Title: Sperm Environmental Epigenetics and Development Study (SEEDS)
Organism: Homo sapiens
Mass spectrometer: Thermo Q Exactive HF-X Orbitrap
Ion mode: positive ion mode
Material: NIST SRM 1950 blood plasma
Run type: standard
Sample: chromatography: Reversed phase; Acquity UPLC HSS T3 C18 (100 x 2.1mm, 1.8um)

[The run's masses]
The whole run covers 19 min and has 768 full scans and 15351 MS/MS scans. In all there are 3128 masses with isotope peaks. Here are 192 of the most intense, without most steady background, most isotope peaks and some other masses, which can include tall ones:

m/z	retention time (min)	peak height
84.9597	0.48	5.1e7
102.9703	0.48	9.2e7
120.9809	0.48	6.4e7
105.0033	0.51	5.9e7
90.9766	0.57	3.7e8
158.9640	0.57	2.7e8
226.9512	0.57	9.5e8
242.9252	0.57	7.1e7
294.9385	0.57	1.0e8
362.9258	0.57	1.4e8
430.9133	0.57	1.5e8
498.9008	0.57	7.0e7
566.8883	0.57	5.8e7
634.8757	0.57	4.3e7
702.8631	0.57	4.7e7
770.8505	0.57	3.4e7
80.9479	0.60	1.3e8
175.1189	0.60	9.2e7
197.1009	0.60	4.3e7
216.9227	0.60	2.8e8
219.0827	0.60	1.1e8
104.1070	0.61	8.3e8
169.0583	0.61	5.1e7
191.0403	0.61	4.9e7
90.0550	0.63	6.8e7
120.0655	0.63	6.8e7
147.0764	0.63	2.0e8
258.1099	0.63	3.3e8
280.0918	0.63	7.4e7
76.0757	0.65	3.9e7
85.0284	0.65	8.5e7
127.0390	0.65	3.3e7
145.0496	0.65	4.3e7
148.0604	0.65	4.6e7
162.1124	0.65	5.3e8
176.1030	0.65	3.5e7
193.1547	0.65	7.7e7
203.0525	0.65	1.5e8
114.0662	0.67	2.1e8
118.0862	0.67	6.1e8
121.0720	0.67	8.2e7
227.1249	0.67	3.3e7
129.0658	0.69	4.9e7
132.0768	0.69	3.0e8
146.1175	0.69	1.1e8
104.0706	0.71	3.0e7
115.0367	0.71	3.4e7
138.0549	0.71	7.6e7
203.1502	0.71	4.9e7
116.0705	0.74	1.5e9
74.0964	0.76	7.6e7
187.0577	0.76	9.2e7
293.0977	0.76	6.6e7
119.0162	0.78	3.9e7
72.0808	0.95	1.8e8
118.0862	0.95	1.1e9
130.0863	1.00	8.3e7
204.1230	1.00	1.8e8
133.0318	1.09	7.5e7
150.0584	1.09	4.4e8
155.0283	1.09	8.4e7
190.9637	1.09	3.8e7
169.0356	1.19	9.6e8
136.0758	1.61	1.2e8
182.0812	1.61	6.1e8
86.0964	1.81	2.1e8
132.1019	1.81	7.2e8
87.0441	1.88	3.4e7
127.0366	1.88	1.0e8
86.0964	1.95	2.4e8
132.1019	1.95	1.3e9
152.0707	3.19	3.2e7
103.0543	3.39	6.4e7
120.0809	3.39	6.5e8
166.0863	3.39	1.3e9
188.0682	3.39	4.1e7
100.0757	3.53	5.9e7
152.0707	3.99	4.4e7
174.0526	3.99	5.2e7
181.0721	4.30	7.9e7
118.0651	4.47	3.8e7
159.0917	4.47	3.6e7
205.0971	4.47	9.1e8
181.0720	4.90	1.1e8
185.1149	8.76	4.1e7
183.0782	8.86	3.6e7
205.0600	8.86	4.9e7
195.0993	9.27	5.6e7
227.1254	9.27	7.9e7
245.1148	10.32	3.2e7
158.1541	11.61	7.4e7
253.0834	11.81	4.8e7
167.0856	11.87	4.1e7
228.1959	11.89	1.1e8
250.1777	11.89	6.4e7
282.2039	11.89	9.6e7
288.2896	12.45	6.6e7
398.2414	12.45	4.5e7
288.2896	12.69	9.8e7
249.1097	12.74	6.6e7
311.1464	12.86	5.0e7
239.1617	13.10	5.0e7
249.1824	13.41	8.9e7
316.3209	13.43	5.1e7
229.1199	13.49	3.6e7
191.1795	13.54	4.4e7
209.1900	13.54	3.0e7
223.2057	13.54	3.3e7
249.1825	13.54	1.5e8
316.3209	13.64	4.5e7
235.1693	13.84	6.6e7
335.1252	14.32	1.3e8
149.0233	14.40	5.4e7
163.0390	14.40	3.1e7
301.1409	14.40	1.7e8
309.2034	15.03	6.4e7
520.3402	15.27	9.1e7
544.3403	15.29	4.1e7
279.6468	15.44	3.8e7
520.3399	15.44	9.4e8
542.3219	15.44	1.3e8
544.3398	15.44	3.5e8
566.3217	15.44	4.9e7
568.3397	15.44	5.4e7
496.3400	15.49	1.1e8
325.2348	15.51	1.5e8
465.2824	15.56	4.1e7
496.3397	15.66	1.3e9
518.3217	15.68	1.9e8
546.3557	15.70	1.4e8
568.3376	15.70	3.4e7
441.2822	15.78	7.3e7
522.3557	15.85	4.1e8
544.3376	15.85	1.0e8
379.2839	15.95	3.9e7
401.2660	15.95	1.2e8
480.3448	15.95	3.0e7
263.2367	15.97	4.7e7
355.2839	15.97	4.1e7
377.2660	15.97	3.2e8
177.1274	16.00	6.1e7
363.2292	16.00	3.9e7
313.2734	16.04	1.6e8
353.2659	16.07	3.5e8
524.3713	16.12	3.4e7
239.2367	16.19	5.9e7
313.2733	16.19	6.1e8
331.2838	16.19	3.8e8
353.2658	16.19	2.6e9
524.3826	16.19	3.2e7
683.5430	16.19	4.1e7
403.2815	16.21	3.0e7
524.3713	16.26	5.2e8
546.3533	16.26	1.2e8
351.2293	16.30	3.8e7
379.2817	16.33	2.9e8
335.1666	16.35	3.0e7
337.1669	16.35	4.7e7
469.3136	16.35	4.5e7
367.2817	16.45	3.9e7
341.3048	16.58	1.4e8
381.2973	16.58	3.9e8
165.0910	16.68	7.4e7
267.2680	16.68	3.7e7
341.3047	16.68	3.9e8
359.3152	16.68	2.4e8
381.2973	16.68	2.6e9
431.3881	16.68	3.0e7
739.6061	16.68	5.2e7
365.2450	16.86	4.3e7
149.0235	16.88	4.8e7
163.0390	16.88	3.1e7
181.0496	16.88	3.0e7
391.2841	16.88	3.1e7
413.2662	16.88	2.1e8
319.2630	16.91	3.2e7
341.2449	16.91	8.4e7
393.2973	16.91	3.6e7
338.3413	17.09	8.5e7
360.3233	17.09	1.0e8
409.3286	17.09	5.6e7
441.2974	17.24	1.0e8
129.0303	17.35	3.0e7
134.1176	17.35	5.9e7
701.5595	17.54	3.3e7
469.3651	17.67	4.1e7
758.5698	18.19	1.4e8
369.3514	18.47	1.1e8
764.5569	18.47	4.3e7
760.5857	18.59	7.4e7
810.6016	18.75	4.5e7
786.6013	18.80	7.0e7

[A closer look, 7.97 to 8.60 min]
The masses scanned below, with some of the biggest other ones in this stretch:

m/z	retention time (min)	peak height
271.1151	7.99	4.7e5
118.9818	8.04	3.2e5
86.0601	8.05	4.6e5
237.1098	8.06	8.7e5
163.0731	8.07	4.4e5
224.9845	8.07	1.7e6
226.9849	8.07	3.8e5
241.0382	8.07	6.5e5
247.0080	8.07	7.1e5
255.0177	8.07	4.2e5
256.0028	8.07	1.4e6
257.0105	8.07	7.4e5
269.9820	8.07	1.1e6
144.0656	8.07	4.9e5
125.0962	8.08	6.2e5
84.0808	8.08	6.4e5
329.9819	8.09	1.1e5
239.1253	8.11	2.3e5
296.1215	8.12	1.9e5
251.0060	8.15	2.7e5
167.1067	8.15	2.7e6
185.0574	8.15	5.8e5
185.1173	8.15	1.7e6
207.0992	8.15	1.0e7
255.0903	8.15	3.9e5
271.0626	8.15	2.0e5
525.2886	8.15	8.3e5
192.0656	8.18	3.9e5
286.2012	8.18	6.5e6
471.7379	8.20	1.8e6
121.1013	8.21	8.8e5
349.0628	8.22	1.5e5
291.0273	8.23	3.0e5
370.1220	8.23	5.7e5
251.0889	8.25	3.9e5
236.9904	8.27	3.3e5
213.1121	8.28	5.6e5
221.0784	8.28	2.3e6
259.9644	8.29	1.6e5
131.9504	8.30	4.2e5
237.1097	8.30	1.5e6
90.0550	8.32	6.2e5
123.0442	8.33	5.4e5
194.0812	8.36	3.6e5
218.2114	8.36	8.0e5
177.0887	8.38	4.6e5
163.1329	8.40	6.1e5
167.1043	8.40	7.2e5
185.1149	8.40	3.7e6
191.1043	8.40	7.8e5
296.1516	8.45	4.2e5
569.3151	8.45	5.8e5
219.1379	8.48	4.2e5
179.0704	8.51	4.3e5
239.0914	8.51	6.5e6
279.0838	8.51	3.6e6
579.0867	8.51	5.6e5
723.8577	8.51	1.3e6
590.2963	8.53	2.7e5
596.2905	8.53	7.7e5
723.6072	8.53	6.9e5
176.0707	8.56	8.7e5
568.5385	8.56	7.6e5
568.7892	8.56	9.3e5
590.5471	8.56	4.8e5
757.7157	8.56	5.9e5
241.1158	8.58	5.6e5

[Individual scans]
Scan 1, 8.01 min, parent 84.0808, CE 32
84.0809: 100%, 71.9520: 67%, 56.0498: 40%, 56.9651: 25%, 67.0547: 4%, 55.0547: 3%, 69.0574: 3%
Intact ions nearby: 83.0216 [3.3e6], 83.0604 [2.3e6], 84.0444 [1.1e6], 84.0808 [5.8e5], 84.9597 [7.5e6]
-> Ion formula C5H10N+; adduct and structure open. The spectrum may be mixed.

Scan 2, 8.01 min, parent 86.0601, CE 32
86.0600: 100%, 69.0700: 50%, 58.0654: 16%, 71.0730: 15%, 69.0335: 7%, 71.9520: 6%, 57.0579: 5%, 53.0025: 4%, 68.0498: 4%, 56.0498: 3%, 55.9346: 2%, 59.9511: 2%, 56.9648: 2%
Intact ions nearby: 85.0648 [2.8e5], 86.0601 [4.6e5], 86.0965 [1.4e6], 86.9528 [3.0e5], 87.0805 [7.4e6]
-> Ion formula C4H8NO+; adduct and structure open. May be an in-source fragment. The spectrum may be mixed.

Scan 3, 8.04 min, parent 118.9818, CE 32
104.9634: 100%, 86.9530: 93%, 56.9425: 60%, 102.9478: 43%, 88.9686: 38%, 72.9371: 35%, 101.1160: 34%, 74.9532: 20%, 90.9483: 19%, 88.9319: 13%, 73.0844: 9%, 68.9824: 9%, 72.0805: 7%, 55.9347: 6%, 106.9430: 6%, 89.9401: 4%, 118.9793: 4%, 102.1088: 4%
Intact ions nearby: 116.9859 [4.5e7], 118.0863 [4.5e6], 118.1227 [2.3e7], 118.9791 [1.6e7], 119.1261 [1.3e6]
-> Likely inorganic or metal-containing ion. Confidence 0.80.

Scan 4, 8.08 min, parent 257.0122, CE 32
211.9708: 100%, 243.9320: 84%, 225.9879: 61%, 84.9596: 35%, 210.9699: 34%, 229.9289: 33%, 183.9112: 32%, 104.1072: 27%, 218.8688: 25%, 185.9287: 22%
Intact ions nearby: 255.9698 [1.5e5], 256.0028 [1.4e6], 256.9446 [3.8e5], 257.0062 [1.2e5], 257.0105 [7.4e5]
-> Likely inorganic or metal-containing ion. Confidence 0.65.

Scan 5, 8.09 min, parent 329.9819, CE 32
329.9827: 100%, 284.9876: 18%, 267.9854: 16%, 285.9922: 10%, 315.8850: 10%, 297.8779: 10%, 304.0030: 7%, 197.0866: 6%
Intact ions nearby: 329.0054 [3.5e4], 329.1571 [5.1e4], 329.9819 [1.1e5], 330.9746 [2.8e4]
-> Likely inorganic or metal-containing ion. Confidence 0.65.

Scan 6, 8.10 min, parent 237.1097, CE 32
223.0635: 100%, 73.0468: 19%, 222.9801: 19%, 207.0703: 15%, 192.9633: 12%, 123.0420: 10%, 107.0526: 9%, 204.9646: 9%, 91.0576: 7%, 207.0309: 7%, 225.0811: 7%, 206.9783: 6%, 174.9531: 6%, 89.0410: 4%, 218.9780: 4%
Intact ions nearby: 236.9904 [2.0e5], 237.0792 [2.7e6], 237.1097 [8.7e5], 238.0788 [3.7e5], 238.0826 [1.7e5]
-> Likely siloxane background ion. Confidence 0.95. The spectrum may be mixed.

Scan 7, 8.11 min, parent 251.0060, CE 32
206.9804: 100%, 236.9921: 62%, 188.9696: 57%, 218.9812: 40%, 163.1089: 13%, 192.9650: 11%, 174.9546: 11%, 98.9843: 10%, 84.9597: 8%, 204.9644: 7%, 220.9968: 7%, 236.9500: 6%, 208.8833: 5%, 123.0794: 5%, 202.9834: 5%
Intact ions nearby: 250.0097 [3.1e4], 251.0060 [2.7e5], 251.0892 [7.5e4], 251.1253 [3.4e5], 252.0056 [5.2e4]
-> Likely inorganic or metal-containing ion. Confidence 0.80. The spectrum may be mixed.

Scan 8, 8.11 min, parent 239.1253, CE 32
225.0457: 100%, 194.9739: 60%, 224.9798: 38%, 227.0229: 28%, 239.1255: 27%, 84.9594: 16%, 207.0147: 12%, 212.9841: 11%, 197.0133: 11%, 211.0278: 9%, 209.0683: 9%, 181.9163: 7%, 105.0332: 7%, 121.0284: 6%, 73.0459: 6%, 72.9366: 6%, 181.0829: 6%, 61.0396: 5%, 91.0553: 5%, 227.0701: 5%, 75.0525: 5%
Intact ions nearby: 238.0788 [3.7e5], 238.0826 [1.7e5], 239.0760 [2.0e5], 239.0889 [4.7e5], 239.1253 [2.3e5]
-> Likely siloxane background ion. This scan alone may not settle the call. Confidence 0.93. The spectrum may be mixed.

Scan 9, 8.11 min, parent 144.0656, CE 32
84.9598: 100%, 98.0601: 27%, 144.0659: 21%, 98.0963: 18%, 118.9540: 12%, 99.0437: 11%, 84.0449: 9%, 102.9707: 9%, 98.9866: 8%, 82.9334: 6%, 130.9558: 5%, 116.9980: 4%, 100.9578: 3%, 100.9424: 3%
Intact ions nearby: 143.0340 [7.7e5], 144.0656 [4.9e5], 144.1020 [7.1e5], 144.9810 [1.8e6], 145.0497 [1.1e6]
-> Ion formula probably C6H10NO3+. The call may need more than this one scan. Some main peaks are unassigned, so the spectrum may be mixed. The spectrum may be mixed.

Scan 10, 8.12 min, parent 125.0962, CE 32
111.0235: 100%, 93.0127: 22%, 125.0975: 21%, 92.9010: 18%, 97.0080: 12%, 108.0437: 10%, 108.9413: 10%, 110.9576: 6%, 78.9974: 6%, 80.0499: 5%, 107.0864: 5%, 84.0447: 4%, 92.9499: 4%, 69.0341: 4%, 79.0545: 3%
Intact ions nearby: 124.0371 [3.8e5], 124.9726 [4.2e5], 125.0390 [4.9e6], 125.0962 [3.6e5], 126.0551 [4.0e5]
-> Ion formula C8H13O+; adduct and structure open. Another ion of the same compound would help confirm this. Some main peaks are unassigned, so the spectrum may be mixed. The spectrum may be mixed.

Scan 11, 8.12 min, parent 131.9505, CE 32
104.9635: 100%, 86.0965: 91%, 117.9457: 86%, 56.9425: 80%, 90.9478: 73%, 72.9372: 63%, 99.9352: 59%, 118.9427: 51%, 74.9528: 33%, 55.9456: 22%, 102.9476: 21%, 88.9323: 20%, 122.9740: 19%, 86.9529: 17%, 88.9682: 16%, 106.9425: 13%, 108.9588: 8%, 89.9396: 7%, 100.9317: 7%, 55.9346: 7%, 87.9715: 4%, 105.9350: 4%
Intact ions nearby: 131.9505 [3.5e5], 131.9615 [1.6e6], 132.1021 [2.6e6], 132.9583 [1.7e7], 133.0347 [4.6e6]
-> Likely inorganic or metal-containing ion. Confidence 0.80. The spectrum may be mixed.

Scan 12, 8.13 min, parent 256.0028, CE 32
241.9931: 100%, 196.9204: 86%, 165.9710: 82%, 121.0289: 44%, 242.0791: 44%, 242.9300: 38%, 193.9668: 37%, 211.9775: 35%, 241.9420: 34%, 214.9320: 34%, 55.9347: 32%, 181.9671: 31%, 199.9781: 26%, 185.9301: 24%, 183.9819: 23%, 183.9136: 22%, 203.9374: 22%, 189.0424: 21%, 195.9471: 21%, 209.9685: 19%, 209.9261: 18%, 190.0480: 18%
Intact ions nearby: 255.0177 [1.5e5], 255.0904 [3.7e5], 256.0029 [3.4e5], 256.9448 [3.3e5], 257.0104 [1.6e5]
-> Likely inorganic or metal-containing ion. Confidence 0.80.

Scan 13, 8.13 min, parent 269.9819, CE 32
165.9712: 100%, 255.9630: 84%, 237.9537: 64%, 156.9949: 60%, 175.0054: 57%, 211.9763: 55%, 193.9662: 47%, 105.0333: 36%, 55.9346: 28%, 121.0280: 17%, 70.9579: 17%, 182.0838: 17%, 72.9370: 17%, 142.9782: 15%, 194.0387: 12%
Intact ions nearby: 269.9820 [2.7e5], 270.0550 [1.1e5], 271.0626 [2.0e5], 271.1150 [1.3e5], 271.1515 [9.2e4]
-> Likely inorganic or metal-containing ion. Confidence 0.80.

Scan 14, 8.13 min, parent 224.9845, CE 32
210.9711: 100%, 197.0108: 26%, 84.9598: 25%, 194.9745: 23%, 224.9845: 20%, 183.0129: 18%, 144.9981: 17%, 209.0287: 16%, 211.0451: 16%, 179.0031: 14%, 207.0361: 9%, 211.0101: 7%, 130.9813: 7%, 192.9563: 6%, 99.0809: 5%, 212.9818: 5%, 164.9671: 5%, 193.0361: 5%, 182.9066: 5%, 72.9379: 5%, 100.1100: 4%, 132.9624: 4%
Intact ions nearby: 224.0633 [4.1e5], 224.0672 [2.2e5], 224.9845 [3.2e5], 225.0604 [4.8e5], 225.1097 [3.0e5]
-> Likely inorganic or metal-containing ion. This scan alone may not settle the call. Confidence 0.78. The spectrum may be mixed.

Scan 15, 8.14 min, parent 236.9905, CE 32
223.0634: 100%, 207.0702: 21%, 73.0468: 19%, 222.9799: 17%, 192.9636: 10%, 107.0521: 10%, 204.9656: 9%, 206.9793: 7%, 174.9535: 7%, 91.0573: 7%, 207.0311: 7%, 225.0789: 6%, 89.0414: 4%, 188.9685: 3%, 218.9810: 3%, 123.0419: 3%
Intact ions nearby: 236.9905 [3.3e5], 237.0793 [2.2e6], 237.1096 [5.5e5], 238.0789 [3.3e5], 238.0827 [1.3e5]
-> Likely siloxane background ion. Confidence 0.95. The spectrum may be mixed.

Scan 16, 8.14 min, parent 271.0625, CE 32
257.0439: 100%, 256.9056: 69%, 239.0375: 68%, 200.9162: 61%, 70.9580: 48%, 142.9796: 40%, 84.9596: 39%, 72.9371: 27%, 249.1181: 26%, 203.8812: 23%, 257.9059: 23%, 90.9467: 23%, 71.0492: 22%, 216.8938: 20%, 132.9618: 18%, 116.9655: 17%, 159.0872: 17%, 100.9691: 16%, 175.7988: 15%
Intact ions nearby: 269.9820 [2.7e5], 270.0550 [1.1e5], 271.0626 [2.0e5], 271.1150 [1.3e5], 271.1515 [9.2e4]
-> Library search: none. No confident formula. Neutral losses: CH4O to 239.0375. Small ions: 71.0492 C4H7O+. The spectrum may be mixed.

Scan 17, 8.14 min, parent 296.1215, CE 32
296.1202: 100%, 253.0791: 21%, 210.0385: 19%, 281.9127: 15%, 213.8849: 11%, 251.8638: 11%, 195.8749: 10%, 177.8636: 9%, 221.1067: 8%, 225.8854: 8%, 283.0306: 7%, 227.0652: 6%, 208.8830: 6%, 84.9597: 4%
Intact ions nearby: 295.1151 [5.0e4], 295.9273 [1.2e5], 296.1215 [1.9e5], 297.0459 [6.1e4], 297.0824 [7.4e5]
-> c1ccc2c(c1)N=C(N1CCNCC1)c1ccccc1S2 or a close isomer (C17H17N3S, [M+H]+).

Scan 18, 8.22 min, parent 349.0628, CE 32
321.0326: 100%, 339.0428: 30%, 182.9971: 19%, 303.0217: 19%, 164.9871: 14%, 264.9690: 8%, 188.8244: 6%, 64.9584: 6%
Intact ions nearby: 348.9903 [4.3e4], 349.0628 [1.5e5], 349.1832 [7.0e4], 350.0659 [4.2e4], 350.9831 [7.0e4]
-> Likely metal adduct ion. Confidence 0.59.

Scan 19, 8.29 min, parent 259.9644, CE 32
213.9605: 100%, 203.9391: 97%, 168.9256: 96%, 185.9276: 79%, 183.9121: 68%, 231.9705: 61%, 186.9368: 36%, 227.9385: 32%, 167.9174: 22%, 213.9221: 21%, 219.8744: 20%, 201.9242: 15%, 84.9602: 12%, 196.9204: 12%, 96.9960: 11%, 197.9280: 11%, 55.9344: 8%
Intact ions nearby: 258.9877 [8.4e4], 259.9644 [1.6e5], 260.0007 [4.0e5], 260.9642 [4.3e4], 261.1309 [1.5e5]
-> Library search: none. No confident formula. Neutral losses: CO to 231.9705, CH4O to 227.9385. The spectrum may be mixed.

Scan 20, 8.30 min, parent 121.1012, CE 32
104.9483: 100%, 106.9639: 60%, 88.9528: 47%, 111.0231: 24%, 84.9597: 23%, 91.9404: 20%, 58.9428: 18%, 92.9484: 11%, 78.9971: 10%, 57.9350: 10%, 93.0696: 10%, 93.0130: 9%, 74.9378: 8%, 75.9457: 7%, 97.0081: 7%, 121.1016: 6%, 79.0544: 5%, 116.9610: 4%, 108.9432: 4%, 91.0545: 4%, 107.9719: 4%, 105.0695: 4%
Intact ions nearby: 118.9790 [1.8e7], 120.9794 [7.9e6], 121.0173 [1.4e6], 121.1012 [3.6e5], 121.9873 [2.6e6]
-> Likely inorganic or metal-containing ion. Confidence 0.80. The spectrum may be mixed.

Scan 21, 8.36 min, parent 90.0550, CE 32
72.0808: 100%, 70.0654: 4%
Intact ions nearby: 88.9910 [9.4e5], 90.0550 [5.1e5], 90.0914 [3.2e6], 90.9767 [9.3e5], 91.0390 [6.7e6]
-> Ion formula probably C3H8NO2+. Some main peaks are unassigned, so the spectrum may be mixed. The spectrum may be mixed.

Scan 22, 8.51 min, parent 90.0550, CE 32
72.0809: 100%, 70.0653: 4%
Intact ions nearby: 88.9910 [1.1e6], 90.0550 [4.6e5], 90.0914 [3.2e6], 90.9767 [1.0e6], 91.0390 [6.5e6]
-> Ion formula probably C3H8NO2+. Some main peaks are unassigned, so the spectrum may be mixed. The spectrum may be mixed.

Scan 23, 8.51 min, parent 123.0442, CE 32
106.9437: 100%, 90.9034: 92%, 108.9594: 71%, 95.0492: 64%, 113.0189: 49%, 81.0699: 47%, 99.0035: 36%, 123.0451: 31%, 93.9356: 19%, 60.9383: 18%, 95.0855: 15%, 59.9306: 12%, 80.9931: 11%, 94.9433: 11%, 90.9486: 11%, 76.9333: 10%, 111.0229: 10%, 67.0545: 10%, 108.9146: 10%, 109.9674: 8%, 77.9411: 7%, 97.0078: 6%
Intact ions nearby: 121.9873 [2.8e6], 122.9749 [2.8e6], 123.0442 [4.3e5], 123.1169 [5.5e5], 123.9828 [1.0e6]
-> Ion formula probably C7H7O2+. May be an in-source fragment. Some main peaks are unassigned, so the spectrum may be mixed. The spectrum may be mixed.

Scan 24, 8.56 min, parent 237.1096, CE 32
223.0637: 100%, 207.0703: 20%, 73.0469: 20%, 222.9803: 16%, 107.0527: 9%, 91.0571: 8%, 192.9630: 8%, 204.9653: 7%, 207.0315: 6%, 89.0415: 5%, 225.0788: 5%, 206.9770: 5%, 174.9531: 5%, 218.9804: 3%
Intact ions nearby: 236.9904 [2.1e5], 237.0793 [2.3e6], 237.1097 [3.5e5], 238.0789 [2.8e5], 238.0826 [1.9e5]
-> Likely siloxane background ion. Confidence 0.95. The spectrum may be mixed.

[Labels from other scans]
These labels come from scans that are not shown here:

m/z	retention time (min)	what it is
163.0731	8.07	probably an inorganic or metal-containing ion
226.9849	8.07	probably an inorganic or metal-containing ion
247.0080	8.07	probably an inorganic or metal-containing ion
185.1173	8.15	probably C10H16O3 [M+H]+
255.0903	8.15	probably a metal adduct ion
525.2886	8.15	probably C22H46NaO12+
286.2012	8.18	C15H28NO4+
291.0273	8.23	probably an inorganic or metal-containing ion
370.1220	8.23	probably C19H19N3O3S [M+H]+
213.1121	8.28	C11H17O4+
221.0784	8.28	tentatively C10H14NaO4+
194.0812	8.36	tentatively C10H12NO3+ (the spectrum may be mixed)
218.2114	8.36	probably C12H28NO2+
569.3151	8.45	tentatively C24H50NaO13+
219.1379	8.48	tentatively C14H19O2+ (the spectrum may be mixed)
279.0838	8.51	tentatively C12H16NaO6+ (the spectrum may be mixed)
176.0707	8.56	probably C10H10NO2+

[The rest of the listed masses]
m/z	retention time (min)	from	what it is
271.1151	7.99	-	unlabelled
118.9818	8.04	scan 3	probably an inorganic or metal-containing ion
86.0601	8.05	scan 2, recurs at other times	probably C4H8NO+ (the spectrum may be mixed) (perhaps background, or a peak's tail)
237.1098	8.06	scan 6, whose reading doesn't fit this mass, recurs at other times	unlabelled (perhaps background, or a peak's tail)
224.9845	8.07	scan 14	probably an inorganic or metal-containing ion
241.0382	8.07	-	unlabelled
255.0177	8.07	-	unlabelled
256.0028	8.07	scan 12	probably an inorganic or metal-containing ion
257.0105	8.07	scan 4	probably an inorganic or metal-containing ion
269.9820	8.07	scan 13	probably an inorganic or metal-containing ion
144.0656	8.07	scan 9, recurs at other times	tentatively C6H10NO3+ (the spectrum may be mixed) (perhaps background, or a peak's tail)
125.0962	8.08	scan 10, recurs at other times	probably C8H13O+ (the spectrum may be mixed) (perhaps background, or a peak's tail)
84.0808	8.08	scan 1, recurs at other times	probably C5H10N+ (the spectrum may be mixed) (perhaps background, or a peak's tail)
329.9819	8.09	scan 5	probably an inorganic or metal-containing ion
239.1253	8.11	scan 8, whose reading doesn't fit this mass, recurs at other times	unlabelled (perhaps background, or a peak's tail)
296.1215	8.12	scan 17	likely c1ccc2c(c1)N=C(N1CCNCC1)c1ccccc1S2 or an isomer, C17H17N3S [M+H]+
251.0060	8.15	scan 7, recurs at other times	probably an inorganic or metal-containing ion (perhaps background, or a peak's tail)
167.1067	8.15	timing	probably [M+H-H2O]+ of the molecule that gives 185.1173 (C10H16O3)
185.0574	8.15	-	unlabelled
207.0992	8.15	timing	probably [M+Na]+ of the molecule that gives 185.1173 (C10H16O3)
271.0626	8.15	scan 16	unlabelled
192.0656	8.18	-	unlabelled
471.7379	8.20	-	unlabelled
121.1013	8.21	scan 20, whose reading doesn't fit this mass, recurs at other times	unlabelled (perhaps background, or a peak's tail)
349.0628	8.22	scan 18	probably a metal adduct ion
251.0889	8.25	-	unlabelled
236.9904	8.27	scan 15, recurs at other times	probably a siloxane background ion (perhaps background, or a peak's tail)
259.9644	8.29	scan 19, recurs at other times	unlabelled (perhaps background, or a peak's tail)
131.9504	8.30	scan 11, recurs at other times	probably an inorganic or metal-containing ion (perhaps background, or a peak's tail)
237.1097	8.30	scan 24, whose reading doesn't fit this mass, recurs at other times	unlabelled (perhaps background, or a peak's tail)
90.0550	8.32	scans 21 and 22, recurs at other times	tentatively C3H8NO2+ (the spectrum may be mixed) (perhaps background, or a peak's tail)
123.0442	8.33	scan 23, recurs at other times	tentatively C7H7O2+ (the spectrum may be mixed) (perhaps background, or a peak's tail)
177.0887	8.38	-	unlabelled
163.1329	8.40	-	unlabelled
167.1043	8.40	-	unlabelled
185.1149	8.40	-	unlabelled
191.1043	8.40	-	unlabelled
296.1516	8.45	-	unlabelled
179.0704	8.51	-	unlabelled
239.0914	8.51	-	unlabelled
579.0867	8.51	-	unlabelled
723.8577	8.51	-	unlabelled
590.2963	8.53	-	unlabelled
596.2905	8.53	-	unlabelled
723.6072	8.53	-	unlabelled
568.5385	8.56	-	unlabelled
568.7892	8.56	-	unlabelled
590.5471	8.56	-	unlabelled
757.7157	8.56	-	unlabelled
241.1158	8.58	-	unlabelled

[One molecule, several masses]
- At 8.15 min, 3 masses probably come from one molecule, C10H16O3: 185.1173 [M+H]+, 207.0992 [M+Na]+ and 167.1067 [M+H-H2O]+.